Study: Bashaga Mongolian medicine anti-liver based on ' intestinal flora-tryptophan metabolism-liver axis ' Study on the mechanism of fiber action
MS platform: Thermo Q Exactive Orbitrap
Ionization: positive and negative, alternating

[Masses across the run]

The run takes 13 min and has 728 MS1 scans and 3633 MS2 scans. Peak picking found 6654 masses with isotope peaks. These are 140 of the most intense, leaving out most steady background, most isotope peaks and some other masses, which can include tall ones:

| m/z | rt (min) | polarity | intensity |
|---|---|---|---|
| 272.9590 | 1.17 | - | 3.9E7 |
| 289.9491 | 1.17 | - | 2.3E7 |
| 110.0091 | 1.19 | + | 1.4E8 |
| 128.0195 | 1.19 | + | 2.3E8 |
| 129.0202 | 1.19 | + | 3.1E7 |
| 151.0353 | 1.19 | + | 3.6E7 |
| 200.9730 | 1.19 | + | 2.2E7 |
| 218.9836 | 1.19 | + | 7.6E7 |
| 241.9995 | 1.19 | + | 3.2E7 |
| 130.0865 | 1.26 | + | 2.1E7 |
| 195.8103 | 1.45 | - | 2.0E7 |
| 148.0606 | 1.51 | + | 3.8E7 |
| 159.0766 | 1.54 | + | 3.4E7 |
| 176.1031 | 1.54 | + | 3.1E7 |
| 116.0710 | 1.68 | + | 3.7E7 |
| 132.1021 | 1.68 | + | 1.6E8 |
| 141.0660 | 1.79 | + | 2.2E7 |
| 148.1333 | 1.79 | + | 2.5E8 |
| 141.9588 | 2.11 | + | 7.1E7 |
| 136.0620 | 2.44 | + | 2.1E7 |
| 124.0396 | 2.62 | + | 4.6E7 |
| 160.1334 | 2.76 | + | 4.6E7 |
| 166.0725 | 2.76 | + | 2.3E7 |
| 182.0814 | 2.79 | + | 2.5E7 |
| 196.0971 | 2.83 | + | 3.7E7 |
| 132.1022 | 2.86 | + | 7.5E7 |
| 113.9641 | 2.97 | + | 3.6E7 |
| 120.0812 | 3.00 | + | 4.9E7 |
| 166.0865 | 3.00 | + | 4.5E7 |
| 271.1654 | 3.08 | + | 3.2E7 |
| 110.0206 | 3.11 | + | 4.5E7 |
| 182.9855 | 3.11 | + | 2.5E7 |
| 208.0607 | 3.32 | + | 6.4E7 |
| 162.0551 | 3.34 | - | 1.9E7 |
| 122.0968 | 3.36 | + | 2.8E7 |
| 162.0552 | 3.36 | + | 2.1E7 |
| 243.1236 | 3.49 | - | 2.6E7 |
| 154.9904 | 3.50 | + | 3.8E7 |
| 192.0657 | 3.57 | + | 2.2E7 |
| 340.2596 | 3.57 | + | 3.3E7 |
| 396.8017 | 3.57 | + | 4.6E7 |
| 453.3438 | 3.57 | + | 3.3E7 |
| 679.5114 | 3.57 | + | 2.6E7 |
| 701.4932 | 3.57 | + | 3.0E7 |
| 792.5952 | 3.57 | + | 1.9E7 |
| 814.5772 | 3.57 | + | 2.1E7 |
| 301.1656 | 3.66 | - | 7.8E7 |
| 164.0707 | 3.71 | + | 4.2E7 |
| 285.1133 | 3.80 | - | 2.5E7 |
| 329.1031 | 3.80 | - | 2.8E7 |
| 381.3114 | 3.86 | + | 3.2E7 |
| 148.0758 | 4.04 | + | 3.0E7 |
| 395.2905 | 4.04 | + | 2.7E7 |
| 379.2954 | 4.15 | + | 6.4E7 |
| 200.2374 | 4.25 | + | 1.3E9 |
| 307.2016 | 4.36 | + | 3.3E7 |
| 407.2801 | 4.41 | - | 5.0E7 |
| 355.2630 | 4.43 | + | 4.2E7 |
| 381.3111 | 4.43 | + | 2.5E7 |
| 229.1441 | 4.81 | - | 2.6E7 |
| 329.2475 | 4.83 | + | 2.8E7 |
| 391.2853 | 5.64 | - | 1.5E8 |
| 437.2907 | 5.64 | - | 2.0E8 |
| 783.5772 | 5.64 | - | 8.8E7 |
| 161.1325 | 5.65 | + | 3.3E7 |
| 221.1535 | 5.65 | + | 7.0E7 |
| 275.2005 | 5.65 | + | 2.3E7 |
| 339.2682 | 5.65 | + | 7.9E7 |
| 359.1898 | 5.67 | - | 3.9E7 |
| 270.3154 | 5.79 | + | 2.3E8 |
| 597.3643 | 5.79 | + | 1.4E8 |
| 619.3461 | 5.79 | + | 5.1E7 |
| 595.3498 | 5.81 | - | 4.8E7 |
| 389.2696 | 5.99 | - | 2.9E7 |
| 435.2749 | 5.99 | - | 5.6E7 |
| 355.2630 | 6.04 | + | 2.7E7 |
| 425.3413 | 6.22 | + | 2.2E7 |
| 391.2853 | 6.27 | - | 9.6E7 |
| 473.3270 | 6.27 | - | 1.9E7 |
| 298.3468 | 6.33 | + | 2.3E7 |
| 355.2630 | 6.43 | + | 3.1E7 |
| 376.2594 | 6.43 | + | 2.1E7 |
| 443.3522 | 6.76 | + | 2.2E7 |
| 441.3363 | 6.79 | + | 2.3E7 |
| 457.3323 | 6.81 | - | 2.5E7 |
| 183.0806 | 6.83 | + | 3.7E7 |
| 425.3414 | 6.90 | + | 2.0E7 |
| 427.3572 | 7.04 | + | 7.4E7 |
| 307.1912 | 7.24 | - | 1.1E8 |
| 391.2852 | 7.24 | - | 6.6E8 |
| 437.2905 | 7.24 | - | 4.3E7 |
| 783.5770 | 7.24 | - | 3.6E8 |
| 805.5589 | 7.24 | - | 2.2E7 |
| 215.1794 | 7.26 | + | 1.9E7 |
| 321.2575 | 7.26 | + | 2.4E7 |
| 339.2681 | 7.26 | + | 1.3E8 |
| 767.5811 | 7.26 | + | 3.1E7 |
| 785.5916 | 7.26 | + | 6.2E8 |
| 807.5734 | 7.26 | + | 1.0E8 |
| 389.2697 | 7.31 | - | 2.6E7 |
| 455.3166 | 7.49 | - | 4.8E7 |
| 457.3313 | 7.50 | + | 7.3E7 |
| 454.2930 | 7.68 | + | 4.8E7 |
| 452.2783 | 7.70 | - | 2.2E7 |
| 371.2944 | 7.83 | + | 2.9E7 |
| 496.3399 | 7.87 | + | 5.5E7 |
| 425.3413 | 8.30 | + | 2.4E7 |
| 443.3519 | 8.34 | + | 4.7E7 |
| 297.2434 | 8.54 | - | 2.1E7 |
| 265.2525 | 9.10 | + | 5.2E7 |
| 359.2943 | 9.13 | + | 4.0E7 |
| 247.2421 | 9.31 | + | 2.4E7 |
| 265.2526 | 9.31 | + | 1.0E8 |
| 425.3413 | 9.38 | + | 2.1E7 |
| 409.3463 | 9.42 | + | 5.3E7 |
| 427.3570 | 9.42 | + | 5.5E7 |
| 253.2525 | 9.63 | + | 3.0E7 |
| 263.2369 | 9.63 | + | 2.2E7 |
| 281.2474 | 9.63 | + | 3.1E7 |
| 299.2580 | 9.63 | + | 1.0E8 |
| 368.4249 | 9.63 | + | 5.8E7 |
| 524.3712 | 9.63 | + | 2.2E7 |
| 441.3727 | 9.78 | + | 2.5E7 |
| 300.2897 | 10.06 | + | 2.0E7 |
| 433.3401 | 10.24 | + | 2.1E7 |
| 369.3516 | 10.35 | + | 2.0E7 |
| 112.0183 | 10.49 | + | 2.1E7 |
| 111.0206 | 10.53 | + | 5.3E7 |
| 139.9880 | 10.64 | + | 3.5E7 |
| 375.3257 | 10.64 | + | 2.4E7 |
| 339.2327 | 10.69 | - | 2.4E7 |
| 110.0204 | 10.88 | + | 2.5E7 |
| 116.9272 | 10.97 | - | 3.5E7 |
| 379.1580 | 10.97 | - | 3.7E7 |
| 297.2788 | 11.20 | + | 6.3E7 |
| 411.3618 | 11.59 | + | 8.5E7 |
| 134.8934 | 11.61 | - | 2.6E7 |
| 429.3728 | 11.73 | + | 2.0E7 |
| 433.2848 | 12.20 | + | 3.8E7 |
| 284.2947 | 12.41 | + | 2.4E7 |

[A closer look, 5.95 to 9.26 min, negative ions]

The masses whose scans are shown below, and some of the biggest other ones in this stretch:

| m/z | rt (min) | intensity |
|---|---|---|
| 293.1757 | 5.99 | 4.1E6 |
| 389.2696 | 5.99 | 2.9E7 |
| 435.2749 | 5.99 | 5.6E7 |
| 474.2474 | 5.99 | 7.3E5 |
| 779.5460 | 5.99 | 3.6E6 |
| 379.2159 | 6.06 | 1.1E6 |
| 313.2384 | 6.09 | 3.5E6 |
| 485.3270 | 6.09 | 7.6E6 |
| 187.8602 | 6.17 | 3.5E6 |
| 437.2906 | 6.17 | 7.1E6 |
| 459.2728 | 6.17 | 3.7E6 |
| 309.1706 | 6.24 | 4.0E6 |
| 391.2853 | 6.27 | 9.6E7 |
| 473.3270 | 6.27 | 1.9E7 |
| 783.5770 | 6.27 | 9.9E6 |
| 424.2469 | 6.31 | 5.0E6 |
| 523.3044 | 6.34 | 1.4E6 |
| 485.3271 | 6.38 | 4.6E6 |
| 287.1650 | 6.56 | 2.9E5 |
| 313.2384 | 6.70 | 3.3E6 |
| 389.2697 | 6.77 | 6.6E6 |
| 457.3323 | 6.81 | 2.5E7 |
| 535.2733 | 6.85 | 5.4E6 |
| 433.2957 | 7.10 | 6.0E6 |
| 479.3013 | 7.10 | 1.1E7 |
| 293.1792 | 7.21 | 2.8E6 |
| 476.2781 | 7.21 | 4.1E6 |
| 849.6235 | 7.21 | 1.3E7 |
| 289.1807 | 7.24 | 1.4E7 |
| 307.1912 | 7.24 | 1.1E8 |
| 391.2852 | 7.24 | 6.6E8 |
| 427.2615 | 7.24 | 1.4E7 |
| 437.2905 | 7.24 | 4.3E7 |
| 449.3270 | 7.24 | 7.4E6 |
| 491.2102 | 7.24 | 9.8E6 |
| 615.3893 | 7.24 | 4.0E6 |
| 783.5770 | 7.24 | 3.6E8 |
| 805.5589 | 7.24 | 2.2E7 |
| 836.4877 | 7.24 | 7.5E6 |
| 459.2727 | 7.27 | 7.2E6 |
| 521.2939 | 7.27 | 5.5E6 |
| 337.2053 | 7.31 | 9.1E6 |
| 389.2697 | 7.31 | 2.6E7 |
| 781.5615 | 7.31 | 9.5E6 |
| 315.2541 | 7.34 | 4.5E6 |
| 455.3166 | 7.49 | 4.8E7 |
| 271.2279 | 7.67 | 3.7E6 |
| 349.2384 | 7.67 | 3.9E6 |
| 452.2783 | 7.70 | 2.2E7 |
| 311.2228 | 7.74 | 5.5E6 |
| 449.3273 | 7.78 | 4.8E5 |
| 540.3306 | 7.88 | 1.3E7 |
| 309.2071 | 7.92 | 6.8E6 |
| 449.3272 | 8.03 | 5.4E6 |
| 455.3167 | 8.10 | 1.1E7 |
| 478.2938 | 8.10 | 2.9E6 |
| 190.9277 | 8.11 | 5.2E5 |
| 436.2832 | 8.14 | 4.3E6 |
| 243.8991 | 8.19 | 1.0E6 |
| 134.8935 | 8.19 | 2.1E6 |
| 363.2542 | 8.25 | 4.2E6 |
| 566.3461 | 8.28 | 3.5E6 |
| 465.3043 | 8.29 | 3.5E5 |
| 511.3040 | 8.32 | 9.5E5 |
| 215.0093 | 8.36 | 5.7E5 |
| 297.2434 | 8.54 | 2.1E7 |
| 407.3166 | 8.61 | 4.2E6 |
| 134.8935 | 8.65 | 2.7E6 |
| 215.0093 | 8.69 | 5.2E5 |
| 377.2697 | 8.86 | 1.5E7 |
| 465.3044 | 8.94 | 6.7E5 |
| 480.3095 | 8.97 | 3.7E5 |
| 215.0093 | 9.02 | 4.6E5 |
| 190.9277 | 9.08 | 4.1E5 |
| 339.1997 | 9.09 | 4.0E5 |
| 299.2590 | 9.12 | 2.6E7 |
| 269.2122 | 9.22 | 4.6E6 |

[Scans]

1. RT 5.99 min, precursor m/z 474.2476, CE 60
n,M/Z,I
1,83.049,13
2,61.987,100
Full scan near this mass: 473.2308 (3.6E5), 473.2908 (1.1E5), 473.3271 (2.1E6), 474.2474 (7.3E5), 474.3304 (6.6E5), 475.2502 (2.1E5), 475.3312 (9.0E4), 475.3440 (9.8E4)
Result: Ion formula probably C24H37NNaO7-. This ion alone may not settle the call.

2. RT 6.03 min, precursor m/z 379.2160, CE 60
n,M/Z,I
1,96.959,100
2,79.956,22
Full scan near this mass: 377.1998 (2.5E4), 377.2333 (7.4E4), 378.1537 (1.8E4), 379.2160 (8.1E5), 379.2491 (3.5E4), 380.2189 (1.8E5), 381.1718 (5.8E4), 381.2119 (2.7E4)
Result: C18H35O6S-; most likely C18H36O6S as [M-H]-. No structure assigned.

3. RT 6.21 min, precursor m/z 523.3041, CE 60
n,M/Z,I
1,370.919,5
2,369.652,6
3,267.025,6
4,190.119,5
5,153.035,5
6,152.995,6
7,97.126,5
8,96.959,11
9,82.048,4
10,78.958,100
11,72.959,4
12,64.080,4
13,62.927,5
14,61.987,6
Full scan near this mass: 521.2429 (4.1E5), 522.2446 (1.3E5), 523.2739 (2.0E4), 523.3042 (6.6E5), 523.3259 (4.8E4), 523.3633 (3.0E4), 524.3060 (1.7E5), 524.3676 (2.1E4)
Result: Ion formula probably C25H48O9P-.

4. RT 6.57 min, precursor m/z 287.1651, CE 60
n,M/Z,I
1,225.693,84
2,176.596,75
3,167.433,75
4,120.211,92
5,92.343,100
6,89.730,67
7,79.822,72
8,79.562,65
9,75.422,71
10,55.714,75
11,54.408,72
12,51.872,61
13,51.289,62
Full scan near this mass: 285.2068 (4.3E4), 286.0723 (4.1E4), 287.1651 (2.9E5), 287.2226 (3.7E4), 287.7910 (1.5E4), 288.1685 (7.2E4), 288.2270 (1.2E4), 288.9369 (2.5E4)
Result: Ion formula probably C18H23O3-. This ion alone may not settle the call. Much of the strong signal is not assigned to this ion.

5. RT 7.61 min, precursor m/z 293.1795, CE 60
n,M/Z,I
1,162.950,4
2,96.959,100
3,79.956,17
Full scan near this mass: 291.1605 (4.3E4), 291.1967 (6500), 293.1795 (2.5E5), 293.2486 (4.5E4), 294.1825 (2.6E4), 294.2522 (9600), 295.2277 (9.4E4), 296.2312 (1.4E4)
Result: Ion formula probably C14H29O4S-.

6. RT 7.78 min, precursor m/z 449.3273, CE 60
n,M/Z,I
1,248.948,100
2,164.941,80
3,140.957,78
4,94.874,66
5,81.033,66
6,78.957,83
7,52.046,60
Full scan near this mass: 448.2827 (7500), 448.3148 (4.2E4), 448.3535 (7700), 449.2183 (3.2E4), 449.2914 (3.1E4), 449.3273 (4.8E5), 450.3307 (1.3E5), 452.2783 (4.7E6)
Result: Ion formula probably C27H45O5-. A better scan would help confirm this. Much of the strong signal is not assigned to this ion.

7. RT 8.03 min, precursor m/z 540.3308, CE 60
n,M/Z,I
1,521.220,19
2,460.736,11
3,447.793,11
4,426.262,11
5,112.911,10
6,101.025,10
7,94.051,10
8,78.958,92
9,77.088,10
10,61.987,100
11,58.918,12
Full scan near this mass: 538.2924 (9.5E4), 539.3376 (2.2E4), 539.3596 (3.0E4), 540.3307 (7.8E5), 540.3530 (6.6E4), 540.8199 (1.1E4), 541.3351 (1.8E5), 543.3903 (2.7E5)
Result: Ion formula probably C25H51NO9P-. Much of the strong signal is not assigned to this ion.

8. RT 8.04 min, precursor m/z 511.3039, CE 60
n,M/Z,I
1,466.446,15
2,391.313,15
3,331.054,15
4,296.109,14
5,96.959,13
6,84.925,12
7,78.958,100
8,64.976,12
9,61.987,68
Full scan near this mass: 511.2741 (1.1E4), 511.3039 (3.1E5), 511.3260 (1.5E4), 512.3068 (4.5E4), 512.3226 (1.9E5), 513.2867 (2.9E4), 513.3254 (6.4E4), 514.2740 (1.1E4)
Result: Ion formula probably C24H48O9P-. Much of the strong signal is not assigned to this ion.

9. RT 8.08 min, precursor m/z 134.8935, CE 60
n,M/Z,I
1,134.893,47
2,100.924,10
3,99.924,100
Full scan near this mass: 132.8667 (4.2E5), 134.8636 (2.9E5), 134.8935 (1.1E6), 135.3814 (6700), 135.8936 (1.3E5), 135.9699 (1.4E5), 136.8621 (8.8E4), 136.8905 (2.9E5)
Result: Likely inorganic or metal-containing ion. A better scan would help confirm this.

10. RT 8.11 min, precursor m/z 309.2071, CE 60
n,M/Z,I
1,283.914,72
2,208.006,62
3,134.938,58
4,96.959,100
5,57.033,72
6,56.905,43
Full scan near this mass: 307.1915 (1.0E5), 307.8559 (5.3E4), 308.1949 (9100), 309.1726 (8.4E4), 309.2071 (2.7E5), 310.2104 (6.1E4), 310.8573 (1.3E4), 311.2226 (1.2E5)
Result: Ion formula probably C18H29O4-. A better scan would help confirm this. Much of the strong signal is not assigned to this ion.

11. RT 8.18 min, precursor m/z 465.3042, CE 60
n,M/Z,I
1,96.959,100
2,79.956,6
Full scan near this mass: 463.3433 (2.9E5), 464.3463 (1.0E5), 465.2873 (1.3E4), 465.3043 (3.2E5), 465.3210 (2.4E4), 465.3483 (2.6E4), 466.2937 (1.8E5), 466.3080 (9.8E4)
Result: Ion formula C27H45O4S-; adduct and structure open.

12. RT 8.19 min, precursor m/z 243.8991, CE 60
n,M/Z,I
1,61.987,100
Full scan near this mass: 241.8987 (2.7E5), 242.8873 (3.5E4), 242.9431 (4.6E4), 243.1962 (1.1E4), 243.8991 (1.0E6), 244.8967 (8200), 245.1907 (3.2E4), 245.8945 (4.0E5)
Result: Likely inorganic or metal-containing ion.

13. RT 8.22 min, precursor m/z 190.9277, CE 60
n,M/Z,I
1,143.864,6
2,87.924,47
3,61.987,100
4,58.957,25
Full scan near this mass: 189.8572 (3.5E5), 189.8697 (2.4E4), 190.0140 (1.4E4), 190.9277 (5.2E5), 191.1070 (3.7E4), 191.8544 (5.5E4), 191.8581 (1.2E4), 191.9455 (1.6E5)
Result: Likely inorganic or metal-containing ion.

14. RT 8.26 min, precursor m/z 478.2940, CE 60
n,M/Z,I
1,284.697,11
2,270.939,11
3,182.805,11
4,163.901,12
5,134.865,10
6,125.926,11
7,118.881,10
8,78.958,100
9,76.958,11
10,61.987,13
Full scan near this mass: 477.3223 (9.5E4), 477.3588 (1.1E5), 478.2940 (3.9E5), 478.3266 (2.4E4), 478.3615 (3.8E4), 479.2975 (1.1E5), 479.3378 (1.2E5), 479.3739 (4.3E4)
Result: Ion formula probably C23H45NO7P-. Much of the strong signal is not assigned to this ion.

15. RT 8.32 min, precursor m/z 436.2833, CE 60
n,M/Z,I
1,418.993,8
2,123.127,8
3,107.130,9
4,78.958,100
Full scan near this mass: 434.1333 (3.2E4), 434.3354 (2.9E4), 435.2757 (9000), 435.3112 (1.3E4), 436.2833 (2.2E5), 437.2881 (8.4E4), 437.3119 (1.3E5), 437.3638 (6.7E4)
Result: C21H43NO6P-; most likely C21H44NO6P as [M-H]-. No structure assigned.

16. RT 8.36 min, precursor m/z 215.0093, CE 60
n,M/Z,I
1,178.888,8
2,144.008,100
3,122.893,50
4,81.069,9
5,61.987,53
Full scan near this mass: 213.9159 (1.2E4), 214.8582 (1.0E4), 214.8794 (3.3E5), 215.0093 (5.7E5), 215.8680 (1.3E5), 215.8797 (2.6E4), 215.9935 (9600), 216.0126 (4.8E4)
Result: Likely inorganic or metal-containing ion.

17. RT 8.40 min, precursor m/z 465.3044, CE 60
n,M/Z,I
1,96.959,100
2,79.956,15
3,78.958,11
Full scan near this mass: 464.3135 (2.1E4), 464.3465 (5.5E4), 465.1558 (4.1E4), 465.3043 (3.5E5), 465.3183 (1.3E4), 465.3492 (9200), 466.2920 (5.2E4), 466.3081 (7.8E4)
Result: Ion formula C27H45O4S-; adduct and structure open.

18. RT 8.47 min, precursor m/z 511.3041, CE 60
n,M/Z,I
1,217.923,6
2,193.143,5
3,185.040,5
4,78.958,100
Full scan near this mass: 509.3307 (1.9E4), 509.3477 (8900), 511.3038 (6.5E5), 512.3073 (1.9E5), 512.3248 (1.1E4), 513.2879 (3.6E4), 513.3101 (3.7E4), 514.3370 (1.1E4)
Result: Ion formula probably C24H48O9P-.

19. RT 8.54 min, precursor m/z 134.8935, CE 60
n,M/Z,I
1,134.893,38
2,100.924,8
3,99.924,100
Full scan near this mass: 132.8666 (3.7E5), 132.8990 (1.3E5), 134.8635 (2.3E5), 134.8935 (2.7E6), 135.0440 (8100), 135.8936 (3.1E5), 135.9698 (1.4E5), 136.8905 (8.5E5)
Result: Likely inorganic or metal-containing ion. A better scan would help confirm this.

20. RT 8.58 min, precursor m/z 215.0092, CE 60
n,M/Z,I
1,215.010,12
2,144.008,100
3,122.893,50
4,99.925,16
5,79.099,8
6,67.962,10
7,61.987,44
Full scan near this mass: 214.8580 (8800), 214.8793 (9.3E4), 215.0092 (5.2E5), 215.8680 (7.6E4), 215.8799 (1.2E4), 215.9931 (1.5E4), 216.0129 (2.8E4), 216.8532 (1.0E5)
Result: Likely inorganic or metal-containing ion.

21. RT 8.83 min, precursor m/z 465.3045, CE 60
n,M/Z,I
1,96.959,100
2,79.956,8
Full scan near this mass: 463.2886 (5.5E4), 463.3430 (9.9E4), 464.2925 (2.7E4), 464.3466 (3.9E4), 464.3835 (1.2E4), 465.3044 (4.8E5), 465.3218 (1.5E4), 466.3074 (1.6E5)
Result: Ion formula C27H45O4S-; adduct and structure open.

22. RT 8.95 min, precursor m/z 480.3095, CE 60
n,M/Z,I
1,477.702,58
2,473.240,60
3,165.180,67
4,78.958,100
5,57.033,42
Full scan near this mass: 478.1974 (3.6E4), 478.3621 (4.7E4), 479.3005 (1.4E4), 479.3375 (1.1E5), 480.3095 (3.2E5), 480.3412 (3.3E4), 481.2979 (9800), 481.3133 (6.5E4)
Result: Ion formula probably C23H47NO7P-. Much of the strong signal is not assigned to this ion.

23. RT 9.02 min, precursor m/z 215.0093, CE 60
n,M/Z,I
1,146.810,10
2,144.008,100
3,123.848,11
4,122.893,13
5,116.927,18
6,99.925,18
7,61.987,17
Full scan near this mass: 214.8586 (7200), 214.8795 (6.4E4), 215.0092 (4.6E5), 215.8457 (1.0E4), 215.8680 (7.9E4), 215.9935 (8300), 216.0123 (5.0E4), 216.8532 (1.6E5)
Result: Likely inorganic or metal-containing ion.

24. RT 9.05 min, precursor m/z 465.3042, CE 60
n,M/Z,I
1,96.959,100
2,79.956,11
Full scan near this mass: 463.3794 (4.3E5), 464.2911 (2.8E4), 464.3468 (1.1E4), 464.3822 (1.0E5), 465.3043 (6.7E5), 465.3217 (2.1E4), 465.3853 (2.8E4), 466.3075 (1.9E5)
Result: Tentatively cholesterol sulfate, CC(C)CCCC(C)C1CCC2C3CC=C4CC(OS(=O)(=O)O)CCC4(C)C3CCC12C (C27H46O4S, [M-H]-).

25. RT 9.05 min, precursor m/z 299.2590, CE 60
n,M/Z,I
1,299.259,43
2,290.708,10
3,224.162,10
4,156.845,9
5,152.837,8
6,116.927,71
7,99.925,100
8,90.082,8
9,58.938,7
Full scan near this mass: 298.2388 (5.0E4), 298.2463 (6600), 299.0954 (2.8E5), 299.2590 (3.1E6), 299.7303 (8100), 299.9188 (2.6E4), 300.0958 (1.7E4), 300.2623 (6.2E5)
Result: Ion formula probably C18H35O3-. Much of the strong signal is not assigned to this ion.

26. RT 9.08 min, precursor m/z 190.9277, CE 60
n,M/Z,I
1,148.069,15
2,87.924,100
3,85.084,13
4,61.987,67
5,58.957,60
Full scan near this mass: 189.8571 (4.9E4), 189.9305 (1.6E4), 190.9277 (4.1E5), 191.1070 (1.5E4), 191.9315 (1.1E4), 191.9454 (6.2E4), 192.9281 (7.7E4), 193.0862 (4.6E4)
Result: Likely inorganic or metal-containing ion.

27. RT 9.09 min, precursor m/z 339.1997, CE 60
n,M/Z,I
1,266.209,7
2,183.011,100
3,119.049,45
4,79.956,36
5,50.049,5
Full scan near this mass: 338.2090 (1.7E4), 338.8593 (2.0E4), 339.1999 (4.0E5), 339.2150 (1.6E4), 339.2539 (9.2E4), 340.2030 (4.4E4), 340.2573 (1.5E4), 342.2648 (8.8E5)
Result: Ion formula probably C19H31O3S-.

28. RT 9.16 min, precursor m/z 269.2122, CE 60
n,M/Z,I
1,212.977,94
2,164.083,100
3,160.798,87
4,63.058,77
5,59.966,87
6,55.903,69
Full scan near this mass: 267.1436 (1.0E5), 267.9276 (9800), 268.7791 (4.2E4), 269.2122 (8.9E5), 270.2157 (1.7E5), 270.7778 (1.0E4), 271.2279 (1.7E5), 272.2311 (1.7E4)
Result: Ion formula probably C16H29O3-. A better scan would help confirm this. Much of the strong signal is not assigned to this ion.

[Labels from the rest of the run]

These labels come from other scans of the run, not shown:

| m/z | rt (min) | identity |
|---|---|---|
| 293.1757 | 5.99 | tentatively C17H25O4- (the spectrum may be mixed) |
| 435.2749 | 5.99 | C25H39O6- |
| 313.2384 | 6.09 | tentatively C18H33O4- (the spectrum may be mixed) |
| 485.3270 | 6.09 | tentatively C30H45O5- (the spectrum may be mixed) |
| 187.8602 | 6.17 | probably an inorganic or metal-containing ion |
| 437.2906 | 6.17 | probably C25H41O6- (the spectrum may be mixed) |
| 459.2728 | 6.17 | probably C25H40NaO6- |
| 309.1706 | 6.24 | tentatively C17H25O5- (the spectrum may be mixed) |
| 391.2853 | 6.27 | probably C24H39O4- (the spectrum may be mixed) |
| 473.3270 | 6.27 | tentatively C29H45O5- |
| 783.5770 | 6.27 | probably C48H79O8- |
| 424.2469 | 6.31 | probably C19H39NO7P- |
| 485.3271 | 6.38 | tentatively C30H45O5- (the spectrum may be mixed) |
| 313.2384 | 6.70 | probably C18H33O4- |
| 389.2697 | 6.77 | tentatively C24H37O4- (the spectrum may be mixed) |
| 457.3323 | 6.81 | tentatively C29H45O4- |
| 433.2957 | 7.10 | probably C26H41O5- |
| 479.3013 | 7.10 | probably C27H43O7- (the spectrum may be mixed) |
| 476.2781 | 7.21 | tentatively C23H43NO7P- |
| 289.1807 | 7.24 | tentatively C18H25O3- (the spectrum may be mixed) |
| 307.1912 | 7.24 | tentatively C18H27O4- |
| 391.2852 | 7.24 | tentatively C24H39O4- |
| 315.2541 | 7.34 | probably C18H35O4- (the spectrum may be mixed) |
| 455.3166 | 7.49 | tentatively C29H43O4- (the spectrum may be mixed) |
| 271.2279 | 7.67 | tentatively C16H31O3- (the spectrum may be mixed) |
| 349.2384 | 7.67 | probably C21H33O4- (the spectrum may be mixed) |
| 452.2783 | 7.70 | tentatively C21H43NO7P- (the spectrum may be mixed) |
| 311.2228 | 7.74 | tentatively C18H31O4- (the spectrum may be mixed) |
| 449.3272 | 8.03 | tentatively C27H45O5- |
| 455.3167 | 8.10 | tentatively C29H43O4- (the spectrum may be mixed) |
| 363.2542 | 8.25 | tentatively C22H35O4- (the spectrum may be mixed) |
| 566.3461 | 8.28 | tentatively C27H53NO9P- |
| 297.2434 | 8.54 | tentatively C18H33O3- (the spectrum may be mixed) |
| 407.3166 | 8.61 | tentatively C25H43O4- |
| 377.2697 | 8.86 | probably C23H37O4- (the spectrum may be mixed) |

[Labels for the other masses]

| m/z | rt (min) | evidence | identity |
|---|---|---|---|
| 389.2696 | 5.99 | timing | probably [M-H]- of the molecule that gives 435.2749 (C24H38O4) |
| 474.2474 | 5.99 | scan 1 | tentatively C24H37NNaO7- |
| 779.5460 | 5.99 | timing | probably [2M-H]- of the molecule that gives 435.2749 (C24H38O4) |
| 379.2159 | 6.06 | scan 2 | probably C18H36O6S [M-H]- |
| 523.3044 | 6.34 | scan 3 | tentatively C25H48O9P- |
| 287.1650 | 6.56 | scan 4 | tentatively C18H23O3- (the spectrum may be mixed) |
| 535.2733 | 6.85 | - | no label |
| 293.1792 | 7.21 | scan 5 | tentatively C14H29O4S- |
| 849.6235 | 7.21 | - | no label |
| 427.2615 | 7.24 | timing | probably [M+Cl]- of the molecule that gives 391.2852 (tentatively C24H40O4) |
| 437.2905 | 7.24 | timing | probably [M+HCOO]- of the molecule that gives 391.2852 (tentatively C24H40O4) |
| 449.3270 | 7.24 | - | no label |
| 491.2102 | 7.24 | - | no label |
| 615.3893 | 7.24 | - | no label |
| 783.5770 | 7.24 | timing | probably [2M-H]- of the molecule that gives 391.2852 (tentatively C24H40O4) |
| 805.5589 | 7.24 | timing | probably [2M+Na-2H]- of the molecule that gives 391.2852 (tentatively C24H40O4) |
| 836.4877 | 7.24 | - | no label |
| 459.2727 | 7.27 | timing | probably [M-H+HCOONa]- of the molecule that gives 391.2852 (tentatively C24H40O4) |
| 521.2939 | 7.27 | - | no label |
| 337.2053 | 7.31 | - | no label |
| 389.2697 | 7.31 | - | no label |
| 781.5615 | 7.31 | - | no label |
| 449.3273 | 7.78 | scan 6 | tentatively C27H45O5- (the spectrum may be mixed) |
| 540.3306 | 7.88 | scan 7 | tentatively C25H51NO9P- (the spectrum may be mixed) |
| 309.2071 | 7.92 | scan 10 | tentatively C18H29O4- (the spectrum may be mixed) |
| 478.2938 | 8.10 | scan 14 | tentatively C23H45NO7P- (the spectrum may be mixed) |
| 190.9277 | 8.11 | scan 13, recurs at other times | probably an inorganic or metal-containing ion (perhaps background, or a peak's tail) |
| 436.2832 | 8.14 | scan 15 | probably C21H44NO6P [M-H]- |
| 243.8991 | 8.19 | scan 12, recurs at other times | probably an inorganic or metal-containing ion (perhaps background, or a peak's tail) |
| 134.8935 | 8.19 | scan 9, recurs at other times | probably an inorganic or metal-containing ion (perhaps background, or a peak's tail) |
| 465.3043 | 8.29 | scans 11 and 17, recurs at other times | probably C27H45O4S- (perhaps background, or a peak's tail) |
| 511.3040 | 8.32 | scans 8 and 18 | tentatively C24H48O9P- (the spectrum may be mixed) |
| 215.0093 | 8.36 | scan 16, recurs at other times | probably an inorganic or metal-containing ion (perhaps background, or a peak's tail) |
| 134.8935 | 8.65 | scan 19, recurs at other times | probably an inorganic or metal-containing ion (perhaps background, or a peak's tail) |
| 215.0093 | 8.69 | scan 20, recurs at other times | probably an inorganic or metal-containing ion (perhaps background, or a peak's tail) |
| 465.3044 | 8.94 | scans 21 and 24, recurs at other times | tentatively cholesterol sulfate, C27H46O4S [M-H]- (perhaps background, or a peak's tail) |
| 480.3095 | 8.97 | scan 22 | tentatively C23H47NO7P- (the spectrum may be mixed) |
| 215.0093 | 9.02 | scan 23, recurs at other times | probably an inorganic or metal-containing ion (perhaps background, or a peak's tail) |
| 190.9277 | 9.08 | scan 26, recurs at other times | probably an inorganic or metal-containing ion (perhaps background, or a peak's tail) |
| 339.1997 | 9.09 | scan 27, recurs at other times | tentatively C19H31O3S- (perhaps background, or a peak's tail) |
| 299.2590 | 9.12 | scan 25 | tentatively C18H35O3- (the spectrum may be mixed) |
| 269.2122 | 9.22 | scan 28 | tentatively C16H29O3- (the spectrum may be mixed) |

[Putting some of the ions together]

- At 5.99 min, 3 masses probably come from one molecule, C24H38O4: 435.2749 [M+HCOO]-, 389.2696 [M-H]- and 779.5460 [2M-H]-.
- At 7.24 min, 6 masses probably come from one molecule, C24H40O4: 391.2852 [M-H]-, 437.2905 [M+HCOO]-, 427.2615 [M+Cl]-, 459.2727 [M-H+HCOONa]-, 783.5770 [2M-H]- and 805.5589 [2M+Na-2H]-.